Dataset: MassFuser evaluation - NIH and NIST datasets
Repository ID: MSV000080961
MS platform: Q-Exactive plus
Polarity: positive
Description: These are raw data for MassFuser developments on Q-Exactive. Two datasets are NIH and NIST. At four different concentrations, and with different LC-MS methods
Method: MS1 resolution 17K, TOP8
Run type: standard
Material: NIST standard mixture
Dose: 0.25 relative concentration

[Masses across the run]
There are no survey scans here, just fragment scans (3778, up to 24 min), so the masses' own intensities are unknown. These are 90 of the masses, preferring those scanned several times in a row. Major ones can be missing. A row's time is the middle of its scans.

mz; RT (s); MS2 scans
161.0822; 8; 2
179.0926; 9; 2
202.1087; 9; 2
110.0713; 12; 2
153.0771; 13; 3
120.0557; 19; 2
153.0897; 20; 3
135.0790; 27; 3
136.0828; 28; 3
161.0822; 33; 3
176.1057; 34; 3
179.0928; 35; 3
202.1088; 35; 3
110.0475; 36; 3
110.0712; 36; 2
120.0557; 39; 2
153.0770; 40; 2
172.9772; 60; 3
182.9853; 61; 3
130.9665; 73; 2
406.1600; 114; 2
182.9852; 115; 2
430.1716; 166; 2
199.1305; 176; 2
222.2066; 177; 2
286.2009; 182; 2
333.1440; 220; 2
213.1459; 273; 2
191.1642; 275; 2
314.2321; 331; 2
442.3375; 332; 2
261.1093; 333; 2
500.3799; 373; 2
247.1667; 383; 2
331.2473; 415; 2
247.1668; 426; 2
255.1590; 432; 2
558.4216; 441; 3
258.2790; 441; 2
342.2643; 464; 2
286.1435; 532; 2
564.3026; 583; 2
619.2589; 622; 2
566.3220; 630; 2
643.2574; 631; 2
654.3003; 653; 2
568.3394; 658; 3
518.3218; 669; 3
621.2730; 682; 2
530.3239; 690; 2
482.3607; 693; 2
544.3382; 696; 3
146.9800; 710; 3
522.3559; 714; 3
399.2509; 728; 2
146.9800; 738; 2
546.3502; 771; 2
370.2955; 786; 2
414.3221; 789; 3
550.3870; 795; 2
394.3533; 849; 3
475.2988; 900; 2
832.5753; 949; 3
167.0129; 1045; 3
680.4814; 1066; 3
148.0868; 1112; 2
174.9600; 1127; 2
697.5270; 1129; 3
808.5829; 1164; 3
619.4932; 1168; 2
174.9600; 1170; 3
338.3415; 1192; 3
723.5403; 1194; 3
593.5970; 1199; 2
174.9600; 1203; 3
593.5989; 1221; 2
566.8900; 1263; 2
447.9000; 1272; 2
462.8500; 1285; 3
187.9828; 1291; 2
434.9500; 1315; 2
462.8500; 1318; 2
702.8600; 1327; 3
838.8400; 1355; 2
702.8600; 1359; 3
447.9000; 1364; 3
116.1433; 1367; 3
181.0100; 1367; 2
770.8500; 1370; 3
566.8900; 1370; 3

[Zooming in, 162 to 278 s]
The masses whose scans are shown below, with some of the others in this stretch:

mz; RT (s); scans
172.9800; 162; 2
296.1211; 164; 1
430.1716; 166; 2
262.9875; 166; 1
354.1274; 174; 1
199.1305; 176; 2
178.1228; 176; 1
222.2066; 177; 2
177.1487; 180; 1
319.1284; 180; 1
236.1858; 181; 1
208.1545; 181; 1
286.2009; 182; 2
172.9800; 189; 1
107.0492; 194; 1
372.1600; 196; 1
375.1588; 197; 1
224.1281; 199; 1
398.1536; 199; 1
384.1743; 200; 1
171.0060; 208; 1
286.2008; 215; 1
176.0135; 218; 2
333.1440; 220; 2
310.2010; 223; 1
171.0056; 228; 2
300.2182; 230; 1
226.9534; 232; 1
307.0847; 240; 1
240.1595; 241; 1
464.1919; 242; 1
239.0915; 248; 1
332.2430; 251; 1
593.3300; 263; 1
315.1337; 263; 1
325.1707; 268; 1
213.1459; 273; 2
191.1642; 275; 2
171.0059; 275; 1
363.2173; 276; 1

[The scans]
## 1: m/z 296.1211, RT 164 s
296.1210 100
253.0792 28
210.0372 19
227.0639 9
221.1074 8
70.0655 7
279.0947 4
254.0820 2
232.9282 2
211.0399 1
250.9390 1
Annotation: C17H17N3S, [M+H]+, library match (level 2). SMILES c1ccc2c(c1)Sc1ccccc1N=C2N1CCNCC1. (Organoheterocyclic compounds > Benzothiazepines).
Peaks:
296.1210 precursor
279.0947 C17H15N2S+ (NH3 lost)
253.0792 C15H13N2S+ (C2H5N lost)
227.0639 C13H11N2S+ (C4H7N lost)
221.1074 C15H13N2+ (C2H5NS lost)
210.0372 C13H8NS+ (*C1=Nc2ccccc2Sc2ccccc21)
70.0655 C4H8N+

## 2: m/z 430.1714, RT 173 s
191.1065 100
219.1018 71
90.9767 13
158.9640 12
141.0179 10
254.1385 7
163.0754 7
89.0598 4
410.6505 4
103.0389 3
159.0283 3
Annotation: C19H28NO10+; most likely C19H24O10 as [M+NH4]+. No structure assigned. Confidence 0.96.
Ranked candidates for C19H24O10 [M+NH4]+:
0.35 CC(Cc1ccc(C(C)C(=O)OC2OC(C(=O)O)C(O)C(O)C2O)cc1)C(=O)O
0.04 CC(Cc1ccc(C(C)C(=O)O)cc1)C(=O)OC1OC(C(=O)O)C(O)C(O)C1O (in silico)
0.61 not listed
Peaks:
254.1385 C13H20NO4+
219.1018 C13H15O3+
191.1065 C12H15O2+
163.0754 C10H11O2+
141.0179 C6H5O4+

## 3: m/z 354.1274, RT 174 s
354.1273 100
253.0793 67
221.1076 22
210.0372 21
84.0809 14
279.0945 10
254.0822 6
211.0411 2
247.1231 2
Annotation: C19H20N3O2S+; most likely C19H19N3O2S as [M+H]+. No structure assigned. Confidence 0.99. Class: Benzothiazepines.
Ranked candidates for C19H19N3O2S [M+H]+:
0.20 O=C(O)CN1CCN(C2=Nc3ccccc3Sc3ccccc32)CC1 (in silico)
0.80 not listed
Peaks:
354.1273 precursor
279.0945 C17H15N2S+ (C2H5NO2 lost)
253.0793 C15H13N2S+
221.1076 C15H13N2+
210.0372 C13H8NS+
84.0809 C5H10N+

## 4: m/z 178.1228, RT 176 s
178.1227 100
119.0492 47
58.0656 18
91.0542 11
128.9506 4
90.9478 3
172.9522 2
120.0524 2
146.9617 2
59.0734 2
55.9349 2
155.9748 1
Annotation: The ion is C11H16NO+. Confidence 1.00.
Ranked candidates for C11H16NO [M]+:
0.18 (3-formylphenyl)methyl-trimethylazanium, C[N+](C)(C)Cc1cccc(C=O)c1
0.18 (2-formylphenyl)methyl-trimethylazanium, C[N+](C)(C)Cc1ccccc1C=O
0.16 trimethyl(phenacyl)azanium, C[N+](C)(C)CC(=O)c1ccccc1
0.04 (4-formylphenyl)methyl-trimethylazanium, C[N+](C)(C)Cc1ccc(C=O)cc1
0.44 not listed
Peaks:
178.1227 precursor
119.0492 C8H7O+ (C3H9N lost)
91.0542 C7H7+ (C4H9NO lost)
58.0656 C3H8N+

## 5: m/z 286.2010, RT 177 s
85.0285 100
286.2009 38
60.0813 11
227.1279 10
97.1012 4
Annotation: The ion is C15H28NO4+. Confidence 1.00.
Peaks:
286.2009 precursor
227.1279 C12H19O4+ (C3H9N lost)
97.1012 C7H13+
85.0285 C4H5O2+
60.0813 C3H10N+

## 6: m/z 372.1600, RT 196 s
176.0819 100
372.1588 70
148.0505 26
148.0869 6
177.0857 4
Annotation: [M+H]+ of C19H22ClN5O: Trazodone, O=c1n(CCCN2CCN(c3cccc(Cl)c3)CC2)nc2ccccn12. Confidence 1.00. Class: Diazinanes.
Ranked candidates for C19H22ClN5O [M+H]+:
1.00 Trazodone, O=c1n(CCCN2CCN(c3cccc(Cl)c3)CC2)nc2ccccn12
0.00 not listed
Peaks:
372.1588 precursor
176.0819 C9H10N3O+ (*CCCn1nc2ccccn2c1=O)
148.0869 C8H10N3+
148.0505 C7H6N3O+ (*Cn1nc2ccccn2c1=O)

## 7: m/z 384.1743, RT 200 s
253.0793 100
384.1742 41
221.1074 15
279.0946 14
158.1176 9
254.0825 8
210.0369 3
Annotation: Level 2: Quetiapine | C21H25N3O2S | [M+H]+ | C1CN(CCOCCO)CCN1C1=Nc2ccccc2Sc2ccccc21.
Peaks:
384.1742 precursor
279.0946 C17H15N2S+
253.0793 C15H13N2S+
221.1074 C15H13N2+
210.0369 C13H8NS+ (*C1=Nc2ccccc2Sc2ccccc21)
158.1176 C8H16NO2+

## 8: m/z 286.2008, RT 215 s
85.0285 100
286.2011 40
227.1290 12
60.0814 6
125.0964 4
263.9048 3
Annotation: acylcarnitine; CAR 8:1; C15H27NO4; [M+H]+.
Peaks:
286.2011 precursor
227.1290 C12H19O4+ (C3H9N lost)
85.0285 C4H5O2+
60.0814 C3H10N+

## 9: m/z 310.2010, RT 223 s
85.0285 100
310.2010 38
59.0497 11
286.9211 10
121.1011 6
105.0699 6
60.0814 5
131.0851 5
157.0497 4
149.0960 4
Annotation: The ion is C17H28NO4+. Confidence 0.94. Class: Fatty Acyls.
Peaks:
310.2010 precursor
157.0497 C7H9O4+
131.0851 C10H11+
121.1011 C9H13+
105.0699 C8H9+
85.0285 C4H5O2+
60.0814 C3H10N+
59.0497 C3H7O+

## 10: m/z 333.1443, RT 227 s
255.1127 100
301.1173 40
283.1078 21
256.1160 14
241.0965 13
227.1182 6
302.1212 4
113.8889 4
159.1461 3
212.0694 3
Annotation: C17H21N2O5+; most likely C17H20N2O5 as [M+H]+. No structure assigned. Confidence 0.98.
Peaks:
301.1173 C16H17N2O4+ (CH4O lost)
283.1078 C16H15N2O3+
255.1127 C15H15N2O2+ (C2H6O3 lost)
241.0965 C14H13N2O2+ (C3H8O3 lost)
227.1182 C14H15N2O+

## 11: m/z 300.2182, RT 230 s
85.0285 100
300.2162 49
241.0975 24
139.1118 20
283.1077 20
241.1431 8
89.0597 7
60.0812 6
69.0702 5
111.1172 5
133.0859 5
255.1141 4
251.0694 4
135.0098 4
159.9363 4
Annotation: Level 3: CAR 9:1 | C16H29NO4 | [M+H]+.
Peaks:
300.2162 precursor
241.1431 C13H21O4+ (C3H9N lost)
139.1118 C9H15O+
111.1172 C8H15+
85.0285 C4H5O2+
69.0702 C5H9+
60.0812 C3H10N+

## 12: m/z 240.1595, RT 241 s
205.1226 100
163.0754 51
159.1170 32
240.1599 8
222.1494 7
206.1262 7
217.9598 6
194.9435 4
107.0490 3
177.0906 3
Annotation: The ion is C13H22NO3+. Confidence 1.00. Class: Phenylpropanoic acids.
Peaks:
240.1599 precursor
222.1494 C13H20NO2+ (H2O lost)
205.1226 C13H17O2+ (H2O + NH3 lost)
163.0754 C10H11O2+
159.1170 C12H15+

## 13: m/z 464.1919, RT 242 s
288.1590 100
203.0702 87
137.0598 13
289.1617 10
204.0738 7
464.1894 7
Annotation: C23H30NO9+; most likely C23H29NO9 as [M+H]+. No structure assigned. Confidence 0.98. Class: Organooxygen compounds.
Ranked candidates for C23H29NO9 [M+H]+:
0.21 COc1cc(C=CC=CC(=O)N2CCCCC2)ccc1OC1OC(C(=O)O)C(O)C(O)C1O (in silico)
0.03 COc1ccc(C=CC=CC(=O)N2CCCCC2)cc1OC1OC(C(=O)O)C(O)C(O)C1O (in silico)
0.76 not listed
Peaks:
464.1894 precursor
288.1590 C17H22NO3+
203.0702 C12H11O3+
137.0598 C8H9O2+

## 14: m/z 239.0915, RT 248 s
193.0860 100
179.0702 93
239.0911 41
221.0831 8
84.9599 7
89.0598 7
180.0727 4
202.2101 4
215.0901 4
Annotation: C12H15O5+; most likely C12H14O5 as [M+H]+. No structure assigned. Confidence 0.97.
Ranked candidates for C12H14O5 [M+H]+:
0.19 3-carboxy-4-methyl-5-propylene-2-furanpropanoic acid, CC=Cc1oc(CCC(=O)O)c(C(=O)O)c1C
0.14 3,4-dimethyl-5-carboxyethyl-2-furanacrylic acid, Cc1c(C=CC(=O)O)oc(CCC(=O)O)c1C
0.04 CC1=CC(=O)C(CC(=O)O)(CC(=O)O)C(C)=C1
0.03 CC1=CC=C(C)C(CC(=O)O)(CC(=O)O)C1=O
0.60 not listed
Peaks:
239.0911 precursor
193.0860 C11H13O3+ (CH2O2 lost)
179.0702 C10H11O3+ (C2H4O2 lost)
89.0598 C4H9O2+

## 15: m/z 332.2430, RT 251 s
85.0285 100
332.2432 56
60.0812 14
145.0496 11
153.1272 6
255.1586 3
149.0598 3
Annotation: Level 3: CAR 10:0;O | C17H33NO5 | [M+H]+.
Peaks:
332.2432 precursor
153.1272 C10H17O+
145.0496 C6H9O4+
85.0285 C4H5O2+
60.0812 C3H10N+

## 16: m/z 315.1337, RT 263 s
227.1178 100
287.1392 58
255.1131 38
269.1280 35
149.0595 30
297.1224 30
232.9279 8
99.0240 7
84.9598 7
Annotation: C17H19N2O4+; most likely C17H18N2O4 as [M+H]+. No structure assigned. Confidence 0.84.
Ranked candidates for C17H18N2O4 [M+H]+:
0.20 C=CC1=C(C)C(=O)NC1=Cc1[nH]c(C=O)c(CCC(=O)O)c1C
0.09 C=CC1=C(C)C(=Cc2[nH]c(C=O)c(CCC(=O)O)c2C)NC1=O
0.71 not listed
Peaks:
297.1224 C17H17N2O3+ (H2O lost)
287.1392 C16H19N2O3+ (CO lost)
269.1280 C16H17N2O2+ (CH2O2 lost)
255.1131 C15H15N2O2+ (C2H4O2 lost)
227.1178 C14H15N2O+ (C3H4O3 lost)
149.0595 C9H9O2+

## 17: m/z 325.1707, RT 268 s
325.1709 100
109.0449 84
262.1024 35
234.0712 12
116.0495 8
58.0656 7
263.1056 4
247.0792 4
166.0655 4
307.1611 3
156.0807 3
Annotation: C20H21FN2O, seen as [M+H]+. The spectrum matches Citalopram, CN(C)CCCC1(c2ccc(F)cc2)OCc2cc(C#N)ccc21 (MSI level 2).
Peaks:
325.1709 precursor
307.1611 C20H20FN2+ (H2O lost)
262.1024 C18H13FN+
156.0807 C11H10N+
116.0495 C8H6N+
109.0449 C7H6F+ fluorobenzyl

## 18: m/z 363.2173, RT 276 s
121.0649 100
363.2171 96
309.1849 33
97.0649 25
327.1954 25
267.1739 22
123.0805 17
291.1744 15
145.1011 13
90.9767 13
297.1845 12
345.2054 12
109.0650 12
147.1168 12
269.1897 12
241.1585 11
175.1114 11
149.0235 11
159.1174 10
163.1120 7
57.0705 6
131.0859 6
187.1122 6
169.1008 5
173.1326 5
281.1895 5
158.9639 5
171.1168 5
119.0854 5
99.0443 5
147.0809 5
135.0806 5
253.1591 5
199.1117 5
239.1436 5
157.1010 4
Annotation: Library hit: Hydrocortisone; C21H30O5; [M+H]+; CC12CCC(=O)C=C1CCC1C2C(O)CC2(C)C1CCC2(O)C(=O)CO. Compound class: Lipids and lipid-like molecules / Steroids and steroid derivatives.
Peaks:
363.2171 precursor
345.2054 C21H29O4+ (H2O lost)
327.1954 C21H27O3+ (2 H2O lost)
309.1849 C21H25O2+ (3 H2O lost)
297.1845 C20H25O2+
291.1744 C21H23O+
281.1895 C20H25O+
269.1897 C19H25O+ (C2H6O4 lost)
267.1739 C19H23O+
241.1585 C17H21O+
187.1122 C13H15O+
175.1114 C12H15O+
173.1326 C13H17+
171.1168 C13H15+
169.1008 C13H13+
163.1120 C11H15O+
159.1174 C12H15+
157.1010 C12H13+
147.1168 C11H15+
147.0809 C10H11O+
145.1011 C11H13+
135.0806 C9H11O+
131.0859 C10H11+
123.0805 C8H11O+
121.0649 C8H9O+
119.0854 C9H11+
109.0650 C7H9O+
97.0649 C6H9O+

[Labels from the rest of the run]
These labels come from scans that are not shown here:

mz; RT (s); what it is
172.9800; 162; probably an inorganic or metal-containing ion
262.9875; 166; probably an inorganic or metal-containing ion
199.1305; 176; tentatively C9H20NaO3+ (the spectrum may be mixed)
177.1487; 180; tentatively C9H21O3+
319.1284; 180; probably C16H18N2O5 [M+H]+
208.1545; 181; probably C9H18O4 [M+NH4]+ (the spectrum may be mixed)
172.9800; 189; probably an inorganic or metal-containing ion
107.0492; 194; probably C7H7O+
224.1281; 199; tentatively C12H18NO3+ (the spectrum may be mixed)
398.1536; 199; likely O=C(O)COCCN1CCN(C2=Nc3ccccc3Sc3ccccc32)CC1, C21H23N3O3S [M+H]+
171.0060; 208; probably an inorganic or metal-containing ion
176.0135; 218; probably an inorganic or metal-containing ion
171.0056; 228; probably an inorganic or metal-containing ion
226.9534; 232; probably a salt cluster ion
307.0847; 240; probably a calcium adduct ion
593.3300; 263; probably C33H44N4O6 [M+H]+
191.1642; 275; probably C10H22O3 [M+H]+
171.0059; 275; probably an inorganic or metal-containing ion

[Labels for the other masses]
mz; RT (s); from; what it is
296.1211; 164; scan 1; putatively c1ccc2c(c1)N=C(N1CCNCC1)c1ccccc1S2, C17H17N3S [M+H]+
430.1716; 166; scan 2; probably C19H24O10 [M+NH4]+
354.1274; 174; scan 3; probably C19H19N3O2S [M+H]+
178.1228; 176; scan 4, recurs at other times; C11H16NO+ (perhaps background, or a peak's tail)
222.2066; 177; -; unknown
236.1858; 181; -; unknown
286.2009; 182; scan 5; C15H28NO4+
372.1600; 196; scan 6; Trazodone, C19H22ClN5O [M+H]+
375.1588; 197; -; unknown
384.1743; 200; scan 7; putatively Quetiapine, C21H25N3O2S [M+H]+
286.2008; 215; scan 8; CAR 8:1, C15H27NO4 [M+H]+
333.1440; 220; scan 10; probably C17H20N2O5 [M+H]+
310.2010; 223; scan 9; C17H28NO4+
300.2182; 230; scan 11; CAR 9:1, C16H29NO4 [M+H]+
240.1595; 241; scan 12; C13H22NO3+
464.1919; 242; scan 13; probably C23H29NO9 [M+H]+
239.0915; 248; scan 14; probably C12H14O5 [M+H]+
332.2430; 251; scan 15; CAR 10:0;O, C17H33NO5 [M+H]+
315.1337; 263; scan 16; probably C17H18N2O4 [M+H]+
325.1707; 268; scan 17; putatively Citalopram, C20H21FN2O [M+H]+
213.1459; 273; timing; probably [M+Na]+ of the molecule that gives 191.1642 (C10H22O3)
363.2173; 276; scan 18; putatively Hydrocortisone, C21H30O5 [M+H]+

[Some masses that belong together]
- At 275 s, 2 masses probably come from one molecule, C10H22O3: 191.1642 [M+H]+ and 213.1459 [M+Na]+.